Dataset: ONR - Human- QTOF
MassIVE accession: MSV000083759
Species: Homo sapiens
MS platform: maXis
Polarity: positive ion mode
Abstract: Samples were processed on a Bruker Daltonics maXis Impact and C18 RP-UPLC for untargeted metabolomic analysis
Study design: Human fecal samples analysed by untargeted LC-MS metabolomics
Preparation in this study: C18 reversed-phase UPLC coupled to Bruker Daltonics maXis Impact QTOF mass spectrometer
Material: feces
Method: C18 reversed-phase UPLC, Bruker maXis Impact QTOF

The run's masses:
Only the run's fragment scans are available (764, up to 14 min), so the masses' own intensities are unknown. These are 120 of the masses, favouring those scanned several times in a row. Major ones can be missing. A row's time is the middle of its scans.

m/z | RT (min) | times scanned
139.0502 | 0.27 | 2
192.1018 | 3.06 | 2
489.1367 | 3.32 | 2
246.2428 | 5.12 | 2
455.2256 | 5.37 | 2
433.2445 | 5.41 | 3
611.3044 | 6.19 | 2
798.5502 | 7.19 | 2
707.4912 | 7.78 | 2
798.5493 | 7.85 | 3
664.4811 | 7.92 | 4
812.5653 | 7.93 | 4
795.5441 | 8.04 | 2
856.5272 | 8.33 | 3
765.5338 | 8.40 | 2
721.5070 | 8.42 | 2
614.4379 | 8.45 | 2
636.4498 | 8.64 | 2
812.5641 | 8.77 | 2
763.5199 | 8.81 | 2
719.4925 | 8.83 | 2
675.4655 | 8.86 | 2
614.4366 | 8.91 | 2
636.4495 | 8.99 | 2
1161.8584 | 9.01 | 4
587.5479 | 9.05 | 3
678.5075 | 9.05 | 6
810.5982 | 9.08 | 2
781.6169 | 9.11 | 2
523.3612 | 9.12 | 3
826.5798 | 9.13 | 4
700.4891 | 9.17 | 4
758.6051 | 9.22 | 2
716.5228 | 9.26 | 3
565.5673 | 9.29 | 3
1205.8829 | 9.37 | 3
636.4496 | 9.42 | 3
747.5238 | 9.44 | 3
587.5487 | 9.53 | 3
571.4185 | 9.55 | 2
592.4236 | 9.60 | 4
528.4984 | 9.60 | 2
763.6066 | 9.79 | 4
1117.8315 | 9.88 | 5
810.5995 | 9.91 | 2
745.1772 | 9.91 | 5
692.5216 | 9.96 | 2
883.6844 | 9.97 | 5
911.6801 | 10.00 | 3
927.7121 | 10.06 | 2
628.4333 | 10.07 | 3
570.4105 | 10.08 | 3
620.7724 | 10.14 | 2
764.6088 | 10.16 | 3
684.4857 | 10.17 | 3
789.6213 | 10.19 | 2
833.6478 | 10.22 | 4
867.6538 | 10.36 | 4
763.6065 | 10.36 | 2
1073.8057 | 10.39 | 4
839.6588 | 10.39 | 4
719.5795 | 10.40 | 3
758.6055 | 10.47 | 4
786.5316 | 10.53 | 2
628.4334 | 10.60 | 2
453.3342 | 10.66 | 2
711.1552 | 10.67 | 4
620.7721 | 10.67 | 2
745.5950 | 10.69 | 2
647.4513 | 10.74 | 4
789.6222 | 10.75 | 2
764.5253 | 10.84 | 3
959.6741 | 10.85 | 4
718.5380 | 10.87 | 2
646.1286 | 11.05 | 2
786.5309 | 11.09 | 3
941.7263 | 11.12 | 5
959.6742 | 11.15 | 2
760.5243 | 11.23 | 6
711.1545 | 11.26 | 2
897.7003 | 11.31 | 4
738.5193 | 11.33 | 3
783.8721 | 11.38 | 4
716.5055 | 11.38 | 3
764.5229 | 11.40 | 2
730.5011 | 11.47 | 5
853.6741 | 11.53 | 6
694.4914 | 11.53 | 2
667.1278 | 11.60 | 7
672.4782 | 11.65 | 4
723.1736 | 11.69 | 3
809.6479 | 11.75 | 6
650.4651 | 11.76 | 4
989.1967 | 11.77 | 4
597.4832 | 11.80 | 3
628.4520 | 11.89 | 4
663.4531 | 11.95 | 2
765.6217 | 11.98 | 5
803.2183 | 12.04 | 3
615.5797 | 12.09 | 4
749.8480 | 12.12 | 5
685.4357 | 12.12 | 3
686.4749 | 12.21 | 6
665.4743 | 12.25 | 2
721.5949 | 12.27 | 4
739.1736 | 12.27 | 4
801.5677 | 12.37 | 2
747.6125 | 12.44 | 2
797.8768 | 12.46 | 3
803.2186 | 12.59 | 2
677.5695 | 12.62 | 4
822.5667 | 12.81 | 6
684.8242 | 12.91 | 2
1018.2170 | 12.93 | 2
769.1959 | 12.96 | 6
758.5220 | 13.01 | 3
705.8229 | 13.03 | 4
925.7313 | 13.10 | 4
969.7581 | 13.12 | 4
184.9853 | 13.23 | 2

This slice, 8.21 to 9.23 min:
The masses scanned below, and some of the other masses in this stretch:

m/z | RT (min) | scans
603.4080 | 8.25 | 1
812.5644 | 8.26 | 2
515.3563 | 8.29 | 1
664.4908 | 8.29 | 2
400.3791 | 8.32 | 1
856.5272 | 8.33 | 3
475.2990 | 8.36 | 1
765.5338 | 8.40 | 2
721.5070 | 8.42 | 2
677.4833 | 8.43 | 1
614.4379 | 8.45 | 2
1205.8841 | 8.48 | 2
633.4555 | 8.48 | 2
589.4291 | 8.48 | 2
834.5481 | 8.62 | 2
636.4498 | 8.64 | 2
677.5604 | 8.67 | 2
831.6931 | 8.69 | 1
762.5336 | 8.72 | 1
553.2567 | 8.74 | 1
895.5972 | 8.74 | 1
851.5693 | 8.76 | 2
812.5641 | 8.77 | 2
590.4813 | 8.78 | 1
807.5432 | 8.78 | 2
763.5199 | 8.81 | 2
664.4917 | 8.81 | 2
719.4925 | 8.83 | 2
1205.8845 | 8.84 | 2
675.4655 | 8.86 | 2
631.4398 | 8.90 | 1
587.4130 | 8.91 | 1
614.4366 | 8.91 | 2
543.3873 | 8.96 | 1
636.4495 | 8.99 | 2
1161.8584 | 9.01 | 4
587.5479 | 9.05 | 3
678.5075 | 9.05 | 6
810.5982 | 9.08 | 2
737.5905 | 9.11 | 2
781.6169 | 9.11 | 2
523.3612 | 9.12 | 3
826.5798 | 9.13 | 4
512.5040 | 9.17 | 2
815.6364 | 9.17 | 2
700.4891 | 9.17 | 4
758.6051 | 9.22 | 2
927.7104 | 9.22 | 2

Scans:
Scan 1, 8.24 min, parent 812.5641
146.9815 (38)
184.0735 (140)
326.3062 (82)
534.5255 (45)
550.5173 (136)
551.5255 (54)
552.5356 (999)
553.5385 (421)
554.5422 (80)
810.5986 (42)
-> C41H83NO12P+; most likely C41H82NO12P as [M+H]+. No structure assigned. (p = 0.83).
Assigned peaks:
184.0735 C5H15NO4P+
326.3062 C20H40NO2+
534.5255 C35H68NO2+
550.5173 C35H68NO3+
552.5356 C35H70NO3+

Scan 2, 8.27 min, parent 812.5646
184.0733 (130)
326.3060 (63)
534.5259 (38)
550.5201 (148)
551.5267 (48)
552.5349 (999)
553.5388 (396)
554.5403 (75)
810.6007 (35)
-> C41H83NO12P+; most likely C41H82NO12P as [M+H]+. No structure assigned. (p = 0.83).
Assigned peaks:
184.0733 C5H15NO4P+
326.3060 C20H40NO2+
550.5201 C35H68NO3+
552.5349 C35H70NO3+

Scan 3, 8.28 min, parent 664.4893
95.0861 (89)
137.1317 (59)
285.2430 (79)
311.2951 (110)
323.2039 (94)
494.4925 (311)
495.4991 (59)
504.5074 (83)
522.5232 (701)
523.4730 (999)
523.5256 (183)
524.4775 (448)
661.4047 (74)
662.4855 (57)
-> Level 3: PE 30:0 | C35H70NO8P | [M+H]+. Only the total of carbons and double bonds is known.
Assigned peaks:
95.0861 C7H11+
137.1317 C10H17+
285.2430 C17H33O3+
311.2951 C20H39O2+
494.4925 C32H64NO2+ (C3H7O6P lost)
522.5232 C34H68NO2+ (CH3O6P lost)
523.4730 C33H63O4+ (C2H8NO4P lost)

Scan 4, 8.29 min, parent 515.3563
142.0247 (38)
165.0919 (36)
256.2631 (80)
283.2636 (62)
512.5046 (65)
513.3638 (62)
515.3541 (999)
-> Composition C26H52NaO8+; not identified further. Another ion of the same compound would help confirm this.

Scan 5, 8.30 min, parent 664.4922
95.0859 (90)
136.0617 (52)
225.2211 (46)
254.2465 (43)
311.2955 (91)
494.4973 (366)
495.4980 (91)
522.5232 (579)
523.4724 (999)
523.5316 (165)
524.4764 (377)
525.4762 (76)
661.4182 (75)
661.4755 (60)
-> Level 3: PE 30:0 | C35H70NO8P | [M+H]+. Only the total of carbons and double bonds is known.
Assigned peaks:
95.0859 C7H11+
136.0617 C4H10NO4+
225.2211 C15H29O+
254.2465 C16H32NO+
311.2955 C20H39O2+
522.5232 C34H68NO2+ (CH3O6P lost)
523.4724 C33H63O4+ (C2H8NO4P lost)

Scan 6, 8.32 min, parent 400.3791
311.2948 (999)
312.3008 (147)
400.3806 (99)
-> Ion formula probably C24H50NO3+. (p = 0.86).
Assigned peaks:
311.2948 C20H39O2+ (C4H11NO lost)
400.3806 precursor
Possible structures for C24H50NO3 [M]+ (probability):
45% 2-hydroxyethyl-dimethyl-(2-octadecanoyloxyethyl)azanium, CCCCCCCCCCCCCCCCCC(=O)OCC[N+](C)(C)CCO
55% not listed

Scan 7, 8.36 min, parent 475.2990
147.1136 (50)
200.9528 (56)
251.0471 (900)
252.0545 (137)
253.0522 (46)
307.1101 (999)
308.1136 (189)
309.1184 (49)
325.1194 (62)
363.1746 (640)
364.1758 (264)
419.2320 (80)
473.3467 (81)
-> C28H44O4P+; most likely C28H43O4P as [M+H]+. No structure assigned. (p = 0.89).
Assigned peaks:
251.0471 C12H12O4P+
252.0545 C12H13O4P+•
307.1101 C16H20O4P+ (C12H24 lost)
363.1746 C20H28O4P+ (C8H16 lost)
419.2320 C24H36O4P+ (C4H8 lost)

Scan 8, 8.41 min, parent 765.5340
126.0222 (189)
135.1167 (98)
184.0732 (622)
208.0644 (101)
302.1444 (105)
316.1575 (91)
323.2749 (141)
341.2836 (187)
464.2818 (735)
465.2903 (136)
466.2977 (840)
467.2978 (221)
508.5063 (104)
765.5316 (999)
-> Fragments with one fitting formula: 135.1167 C10H15+.

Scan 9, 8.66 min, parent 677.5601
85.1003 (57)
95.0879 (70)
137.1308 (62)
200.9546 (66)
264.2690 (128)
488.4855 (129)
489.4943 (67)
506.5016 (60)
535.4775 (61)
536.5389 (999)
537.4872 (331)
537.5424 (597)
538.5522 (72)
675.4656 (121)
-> Reads as inorganic or metal-containing ion. (p = 0.80)

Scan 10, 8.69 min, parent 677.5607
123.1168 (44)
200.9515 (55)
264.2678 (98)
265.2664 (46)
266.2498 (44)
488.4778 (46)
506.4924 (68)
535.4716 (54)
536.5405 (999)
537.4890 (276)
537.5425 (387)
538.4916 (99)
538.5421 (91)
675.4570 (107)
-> Reads as inorganic or metal-containing ion. (p = 0.80)

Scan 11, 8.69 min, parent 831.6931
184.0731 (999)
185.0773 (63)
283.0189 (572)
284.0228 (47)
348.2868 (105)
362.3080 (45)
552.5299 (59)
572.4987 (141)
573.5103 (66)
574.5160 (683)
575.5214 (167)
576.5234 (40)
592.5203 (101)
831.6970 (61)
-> Tentatively the lipid SM 42:1;O3 (C47H95N2O7P, [M+H]+).

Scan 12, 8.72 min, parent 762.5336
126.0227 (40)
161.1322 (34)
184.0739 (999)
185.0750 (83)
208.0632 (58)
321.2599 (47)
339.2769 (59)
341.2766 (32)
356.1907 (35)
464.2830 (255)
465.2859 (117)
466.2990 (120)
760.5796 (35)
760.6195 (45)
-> Ion formula probably C40H77NO10P+. (p = 0.63). Class: Glycerophospholipids.
Assigned peaks:
184.0739 C5H15NO4P+
321.2599 C24H33+

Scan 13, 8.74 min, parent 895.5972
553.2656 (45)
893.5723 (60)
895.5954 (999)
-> Ion formula probably C44H88NaO16+. Another ion of the same compound would help confirm this.

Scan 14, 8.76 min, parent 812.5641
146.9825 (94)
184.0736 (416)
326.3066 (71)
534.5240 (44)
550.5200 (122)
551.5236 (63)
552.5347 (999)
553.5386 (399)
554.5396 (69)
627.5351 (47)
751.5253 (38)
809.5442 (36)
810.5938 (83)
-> C41H83NO12P+; most likely C41H82NO12P as [M+H]+. No structure assigned. (p = 0.81).
Assigned peaks:
184.0736 C5H15NO4P+
326.3066 C20H40NO2+
534.5240 C35H68NO2+
550.5200 C35H68NO3+
552.5347 C35H70NO3+

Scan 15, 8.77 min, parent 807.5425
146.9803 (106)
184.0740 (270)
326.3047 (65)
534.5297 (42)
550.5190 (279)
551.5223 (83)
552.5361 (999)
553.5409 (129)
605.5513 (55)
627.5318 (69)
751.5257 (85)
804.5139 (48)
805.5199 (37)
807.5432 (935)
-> Composition C40H80NaO14+; not identified further. Another ion of the same compound would help confirm this.

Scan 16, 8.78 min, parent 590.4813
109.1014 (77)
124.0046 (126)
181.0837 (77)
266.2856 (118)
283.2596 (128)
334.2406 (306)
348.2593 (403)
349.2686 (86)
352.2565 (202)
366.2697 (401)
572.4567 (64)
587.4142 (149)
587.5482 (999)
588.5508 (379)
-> Ion formula probably C33H68NO5S+. Much of the strong signal is not assigned to this ion.

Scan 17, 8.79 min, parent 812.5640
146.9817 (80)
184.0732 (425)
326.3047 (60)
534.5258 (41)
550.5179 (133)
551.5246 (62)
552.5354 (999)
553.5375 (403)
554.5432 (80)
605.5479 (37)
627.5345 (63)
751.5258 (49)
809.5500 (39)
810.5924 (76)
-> C41H83NO12P+; most likely C41H82NO12P as [M+H]+. No structure assigned. (p = 0.81).
Assigned peaks:
184.0732 C5H15NO4P+
326.3047 C20H40NO2+
534.5258 C35H68NO2+
550.5179 C35H68NO3+
552.5354 C35H70NO3+

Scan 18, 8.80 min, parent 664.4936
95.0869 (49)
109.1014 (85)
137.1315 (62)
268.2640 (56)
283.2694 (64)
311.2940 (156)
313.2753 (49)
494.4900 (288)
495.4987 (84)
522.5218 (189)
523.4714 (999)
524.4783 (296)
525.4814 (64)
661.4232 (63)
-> Fragments are those of a phosphatidylethanolamine. Mass fits PE 30:0, C35H70NO8P, as [M+H]+.
Assigned peaks:
109.1014 C8H13+
137.1315 C10H17+
268.2640 C17H34NO+
311.2940 C20H39O2+
313.2753 C19H37O3+
494.4900 C32H64NO2+ (C3H7O6P lost)
522.5218 C34H68NO2+ (CH3O6P lost)
523.4714 C33H63O4+ (C2H8NO4P lost)

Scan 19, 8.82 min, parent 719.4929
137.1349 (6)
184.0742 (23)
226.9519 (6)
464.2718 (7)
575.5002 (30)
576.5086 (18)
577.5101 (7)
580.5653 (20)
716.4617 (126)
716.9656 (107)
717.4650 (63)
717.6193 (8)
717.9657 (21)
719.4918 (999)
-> Composition C36H72NaO12+; not identified further. Another ion of the same compound would help confirm this.

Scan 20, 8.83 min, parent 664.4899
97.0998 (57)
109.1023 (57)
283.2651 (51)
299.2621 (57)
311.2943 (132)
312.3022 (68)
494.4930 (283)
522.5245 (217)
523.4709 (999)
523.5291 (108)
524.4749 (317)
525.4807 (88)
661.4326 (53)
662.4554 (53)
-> Fragments are those of a phosphatidylethanolamine. Mass fits PE 30:0, C35H70NO8P, as [M+H]+. Sum composition; the individual chains are not resolved.
Assigned peaks:
109.1023 C8H13+
283.2651 C18H35O2+
311.2943 C20H39O2+
494.4930 C32H64NO2+ (C3H7O6P lost)
522.5245 C34H68NO2+ (CH3O6P lost)
523.4709 C33H63O4+ (C2H8NO4P lost)

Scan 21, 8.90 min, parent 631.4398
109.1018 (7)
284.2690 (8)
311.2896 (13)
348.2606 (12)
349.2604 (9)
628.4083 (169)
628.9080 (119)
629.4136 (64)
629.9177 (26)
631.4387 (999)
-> Ion formula probably C32H64NaO10+.

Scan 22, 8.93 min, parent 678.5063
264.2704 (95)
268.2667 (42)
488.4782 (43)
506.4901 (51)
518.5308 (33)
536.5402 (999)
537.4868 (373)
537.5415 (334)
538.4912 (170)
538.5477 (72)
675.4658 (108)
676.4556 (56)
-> PE 31:0, C36H72NO8P, [M+H]+; phosphatidylethanolamine by its class-specific fragments.
Assigned peaks:
264.2704 C18H34N+
506.4901 C33H64NO2+ (C3H9O6P lost)
536.5402 C35H70NO2+ (CH3O6P lost)
537.4868 C34H65O4+ (C2H8NO4P lost)

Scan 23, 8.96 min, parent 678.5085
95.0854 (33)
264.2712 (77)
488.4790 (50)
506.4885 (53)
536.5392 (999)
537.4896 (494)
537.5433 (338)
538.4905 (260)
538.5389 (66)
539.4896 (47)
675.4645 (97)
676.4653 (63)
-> Fragments are those of a phosphatidylethanolamine. Mass fits PE 31:0, C36H72NO8P, as [M+H]+.
Assigned peaks:
536.5392 C35H70NO2+ (CH3O6P lost)
537.4896 C34H65O4+ (C2H8NO4P lost)

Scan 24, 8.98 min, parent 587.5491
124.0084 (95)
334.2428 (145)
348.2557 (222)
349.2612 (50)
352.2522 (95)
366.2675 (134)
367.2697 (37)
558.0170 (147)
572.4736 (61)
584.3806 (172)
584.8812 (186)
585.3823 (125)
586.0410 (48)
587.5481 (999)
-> Ion formula probably C36H72N2NaO2+. Another ion of the same compound would help confirm this.

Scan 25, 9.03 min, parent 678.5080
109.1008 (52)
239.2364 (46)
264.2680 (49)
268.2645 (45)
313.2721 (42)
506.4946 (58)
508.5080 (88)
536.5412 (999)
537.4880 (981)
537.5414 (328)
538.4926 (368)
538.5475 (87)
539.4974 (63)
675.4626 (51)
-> phosphatidylethanolamine; PE 31:0; C36H72NO8P; [M+H]+. Only the total of carbons and double bonds is known.
Assigned peaks:
109.1008 C8H13+
239.2364 C16H31O+
264.2680 C18H34N+
268.2645 C17H34NO+
313.2721 C19H37O3+
506.4946 C33H64NO2+ (C3H9O6P lost)
508.5080 C33H66NO2+ (C3H7O6P lost)
536.5412 C35H70NO2+ (CH3O6P lost)
537.4880 C34H65O4+ (C2H8NO4P lost)

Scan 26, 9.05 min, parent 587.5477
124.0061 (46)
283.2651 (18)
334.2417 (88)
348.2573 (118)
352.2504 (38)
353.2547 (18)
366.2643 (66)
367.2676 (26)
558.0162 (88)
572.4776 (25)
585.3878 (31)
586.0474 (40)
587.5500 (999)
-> Ion formula probably C36H72N2NaO2+. Another ion of the same compound would help confirm this.

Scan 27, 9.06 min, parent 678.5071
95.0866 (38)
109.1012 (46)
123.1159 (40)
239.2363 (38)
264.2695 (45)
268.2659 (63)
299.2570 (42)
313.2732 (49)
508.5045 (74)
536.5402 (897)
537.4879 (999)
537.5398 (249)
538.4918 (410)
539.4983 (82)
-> Level 3: PE 31:0 | C36H72NO8P | [M+H]+.
Assigned peaks:
109.1012 C8H13+
123.1159 C9H15+
264.2695 C18H34N+
299.2570 C18H35O3+
313.2732 C19H37O3+
536.5402 C35H70NO2+ (CH3O6P lost)
537.4879 C34H65O4+ (C2H8NO4P lost)

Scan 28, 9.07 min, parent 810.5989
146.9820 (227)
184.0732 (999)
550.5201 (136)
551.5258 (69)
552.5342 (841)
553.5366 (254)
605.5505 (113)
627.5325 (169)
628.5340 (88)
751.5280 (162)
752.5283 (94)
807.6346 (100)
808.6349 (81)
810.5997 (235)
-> C46H85NO8P+; most likely C46H84NO8P as [M+H]+. No structure assigned. (p = 0.74). Class: Glycerophospholipids.
Assigned peaks:
184.0732 C5H15NO4P+
550.5201 C35H68NO3+
552.5342 C35H70NO3+
605.5505 C39H73O4+
627.5325 C41H71O4+ (C5H14NO4P lost)
751.5280 C43H76O8P+ (C3H9N lost)
752.5283 C42H75NO8P+ (C4H10 lost)
810.5997 precursor

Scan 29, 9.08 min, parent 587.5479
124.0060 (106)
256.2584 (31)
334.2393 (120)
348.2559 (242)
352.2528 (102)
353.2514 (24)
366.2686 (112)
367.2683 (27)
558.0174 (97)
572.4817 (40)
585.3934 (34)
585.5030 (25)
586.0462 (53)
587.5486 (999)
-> Ion formula probably C36H72N2NaO2+. Another ion of the same compound would help confirm this.

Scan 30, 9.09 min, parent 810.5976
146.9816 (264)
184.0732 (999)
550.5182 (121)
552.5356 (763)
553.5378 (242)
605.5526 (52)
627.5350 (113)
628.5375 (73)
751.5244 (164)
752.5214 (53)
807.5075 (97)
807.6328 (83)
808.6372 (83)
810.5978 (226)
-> C46H85NO8P+; most likely C46H84NO8P as [M+H]+. No structure assigned. (p = 0.74).
Assigned peaks:
184.0732 C5H15NO4P+
550.5182 C35H68NO3+
552.5356 C35H70NO3+
605.5526 C39H73O4+
627.5350 C41H71O4+ (C5H14NO4P lost)
751.5244 C43H76O8P+ (C3H9N lost)
752.5214 C42H75NO8P+ (C4H10 lost)
810.5978 precursor

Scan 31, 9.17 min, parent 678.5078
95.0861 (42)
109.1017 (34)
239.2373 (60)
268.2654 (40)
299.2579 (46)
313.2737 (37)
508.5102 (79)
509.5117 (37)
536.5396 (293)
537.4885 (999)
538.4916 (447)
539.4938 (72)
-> Fragments are those of a phosphatidylethanolamine. Mass fits PE 31:0, C36H72NO8P, as [M+H]+. Only the total of carbons and double bonds is known.
Assigned peaks:
95.0861 C7H11+
239.2373 C16H31O+
268.2654 C17H34NO+
299.2579 C18H35O3+
508.5102 C33H66NO2+ (C3H7O6P lost)
536.5396 C35H70NO2+ (CH3O6P lost)
537.4885 C34H65O4+ (C2H8NO4P lost)

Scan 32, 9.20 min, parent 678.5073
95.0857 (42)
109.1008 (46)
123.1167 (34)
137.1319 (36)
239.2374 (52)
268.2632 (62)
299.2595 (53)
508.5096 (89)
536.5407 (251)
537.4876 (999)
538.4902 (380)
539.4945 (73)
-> Level 3: PE 31:0 | C36H72NO8P | [M+H]+. Only the total of carbons and double bonds is known.
Assigned peaks:
95.0857 C7H11+
109.1008 C8H13+
239.2374 C16H31O+
268.2632 C17H34NO+
299.2595 C18H35O3+
508.5096 C33H66NO2+ (C3H7O6P lost)
536.5407 C35H70NO2+ (CH3O6P lost)
537.4876 C34H65O4+ (C2H8NO4P lost)

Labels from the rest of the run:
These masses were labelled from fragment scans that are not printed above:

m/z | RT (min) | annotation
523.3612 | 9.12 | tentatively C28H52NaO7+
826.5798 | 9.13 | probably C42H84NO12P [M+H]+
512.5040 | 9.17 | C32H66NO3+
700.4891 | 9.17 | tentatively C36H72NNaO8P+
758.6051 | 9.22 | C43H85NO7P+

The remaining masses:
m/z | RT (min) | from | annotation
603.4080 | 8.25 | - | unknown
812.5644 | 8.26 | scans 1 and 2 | probably C41H82NO12P [M+H]+
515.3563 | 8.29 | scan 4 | probably C26H52NaO8+
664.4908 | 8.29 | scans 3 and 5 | PE 30:0, C35H70NO8P [M+H]+
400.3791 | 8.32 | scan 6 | tentatively C24H50NO3+
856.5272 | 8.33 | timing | probably [M+2Na-H]+ of the molecule that gives 812.5644 (C41H82NO12P)
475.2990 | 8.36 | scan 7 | probably C28H43O4P [M+H]+
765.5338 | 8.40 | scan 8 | unknown
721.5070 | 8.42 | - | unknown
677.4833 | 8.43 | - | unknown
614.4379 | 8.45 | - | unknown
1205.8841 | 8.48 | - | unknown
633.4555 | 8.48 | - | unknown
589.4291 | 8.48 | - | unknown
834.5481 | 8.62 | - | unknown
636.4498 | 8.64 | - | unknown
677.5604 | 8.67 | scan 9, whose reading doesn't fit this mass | unknown
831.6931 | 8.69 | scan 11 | tentatively SM 42:1;O3, C47H95N2O7P [M+H]+
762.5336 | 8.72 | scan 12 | tentatively C40H77NO10P+
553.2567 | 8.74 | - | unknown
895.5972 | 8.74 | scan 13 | tentatively C44H88NaO16+, in a PEG-type series, so probably a contaminant
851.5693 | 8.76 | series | likely an ethoxylated polymer, in a series with steps of C2H4O
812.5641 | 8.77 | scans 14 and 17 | probably C41H82NO12P [M+H]+
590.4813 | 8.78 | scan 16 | tentatively C33H68NO5S+ (the spectrum may be mixed)
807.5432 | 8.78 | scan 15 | probably C40H80NaO14+, in a PEG-type series, so probably a contaminant
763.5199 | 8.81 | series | likely an ethoxylated polymer, in a series with steps of C2H4O
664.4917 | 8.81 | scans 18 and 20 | PE 30:0, C35H70NO8P [M+H]+
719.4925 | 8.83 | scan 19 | probably C36H72NaO12+, in a PEG-type series, so probably a contaminant
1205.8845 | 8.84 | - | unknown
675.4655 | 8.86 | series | likely an ethoxylated polymer, in a series with steps of C2H4O
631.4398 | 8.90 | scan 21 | tentatively C32H64NaO10+, in a PEG-type series, so probably a contaminant
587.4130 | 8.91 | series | likely an ethoxylated polymer, in a series with steps of C2H4O
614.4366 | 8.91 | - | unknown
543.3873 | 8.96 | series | likely an ethoxylated polymer, in a series with steps of C2H4O
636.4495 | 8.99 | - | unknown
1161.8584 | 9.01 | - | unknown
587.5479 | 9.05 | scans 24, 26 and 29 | tentatively C36H72N2NaO2+
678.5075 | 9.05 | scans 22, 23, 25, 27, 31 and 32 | PE 31:0, C36H72NO8P [M+H]+
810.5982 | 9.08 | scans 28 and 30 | probably C46H84NO8P [M+H]+
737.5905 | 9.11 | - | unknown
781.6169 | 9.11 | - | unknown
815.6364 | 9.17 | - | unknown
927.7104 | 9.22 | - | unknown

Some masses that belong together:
- At 8.26 min, 2 masses probably come from one molecule, C41H82NO12P: 812.5644 [M+H]+ and 856.5272 [M+2Na-H]+.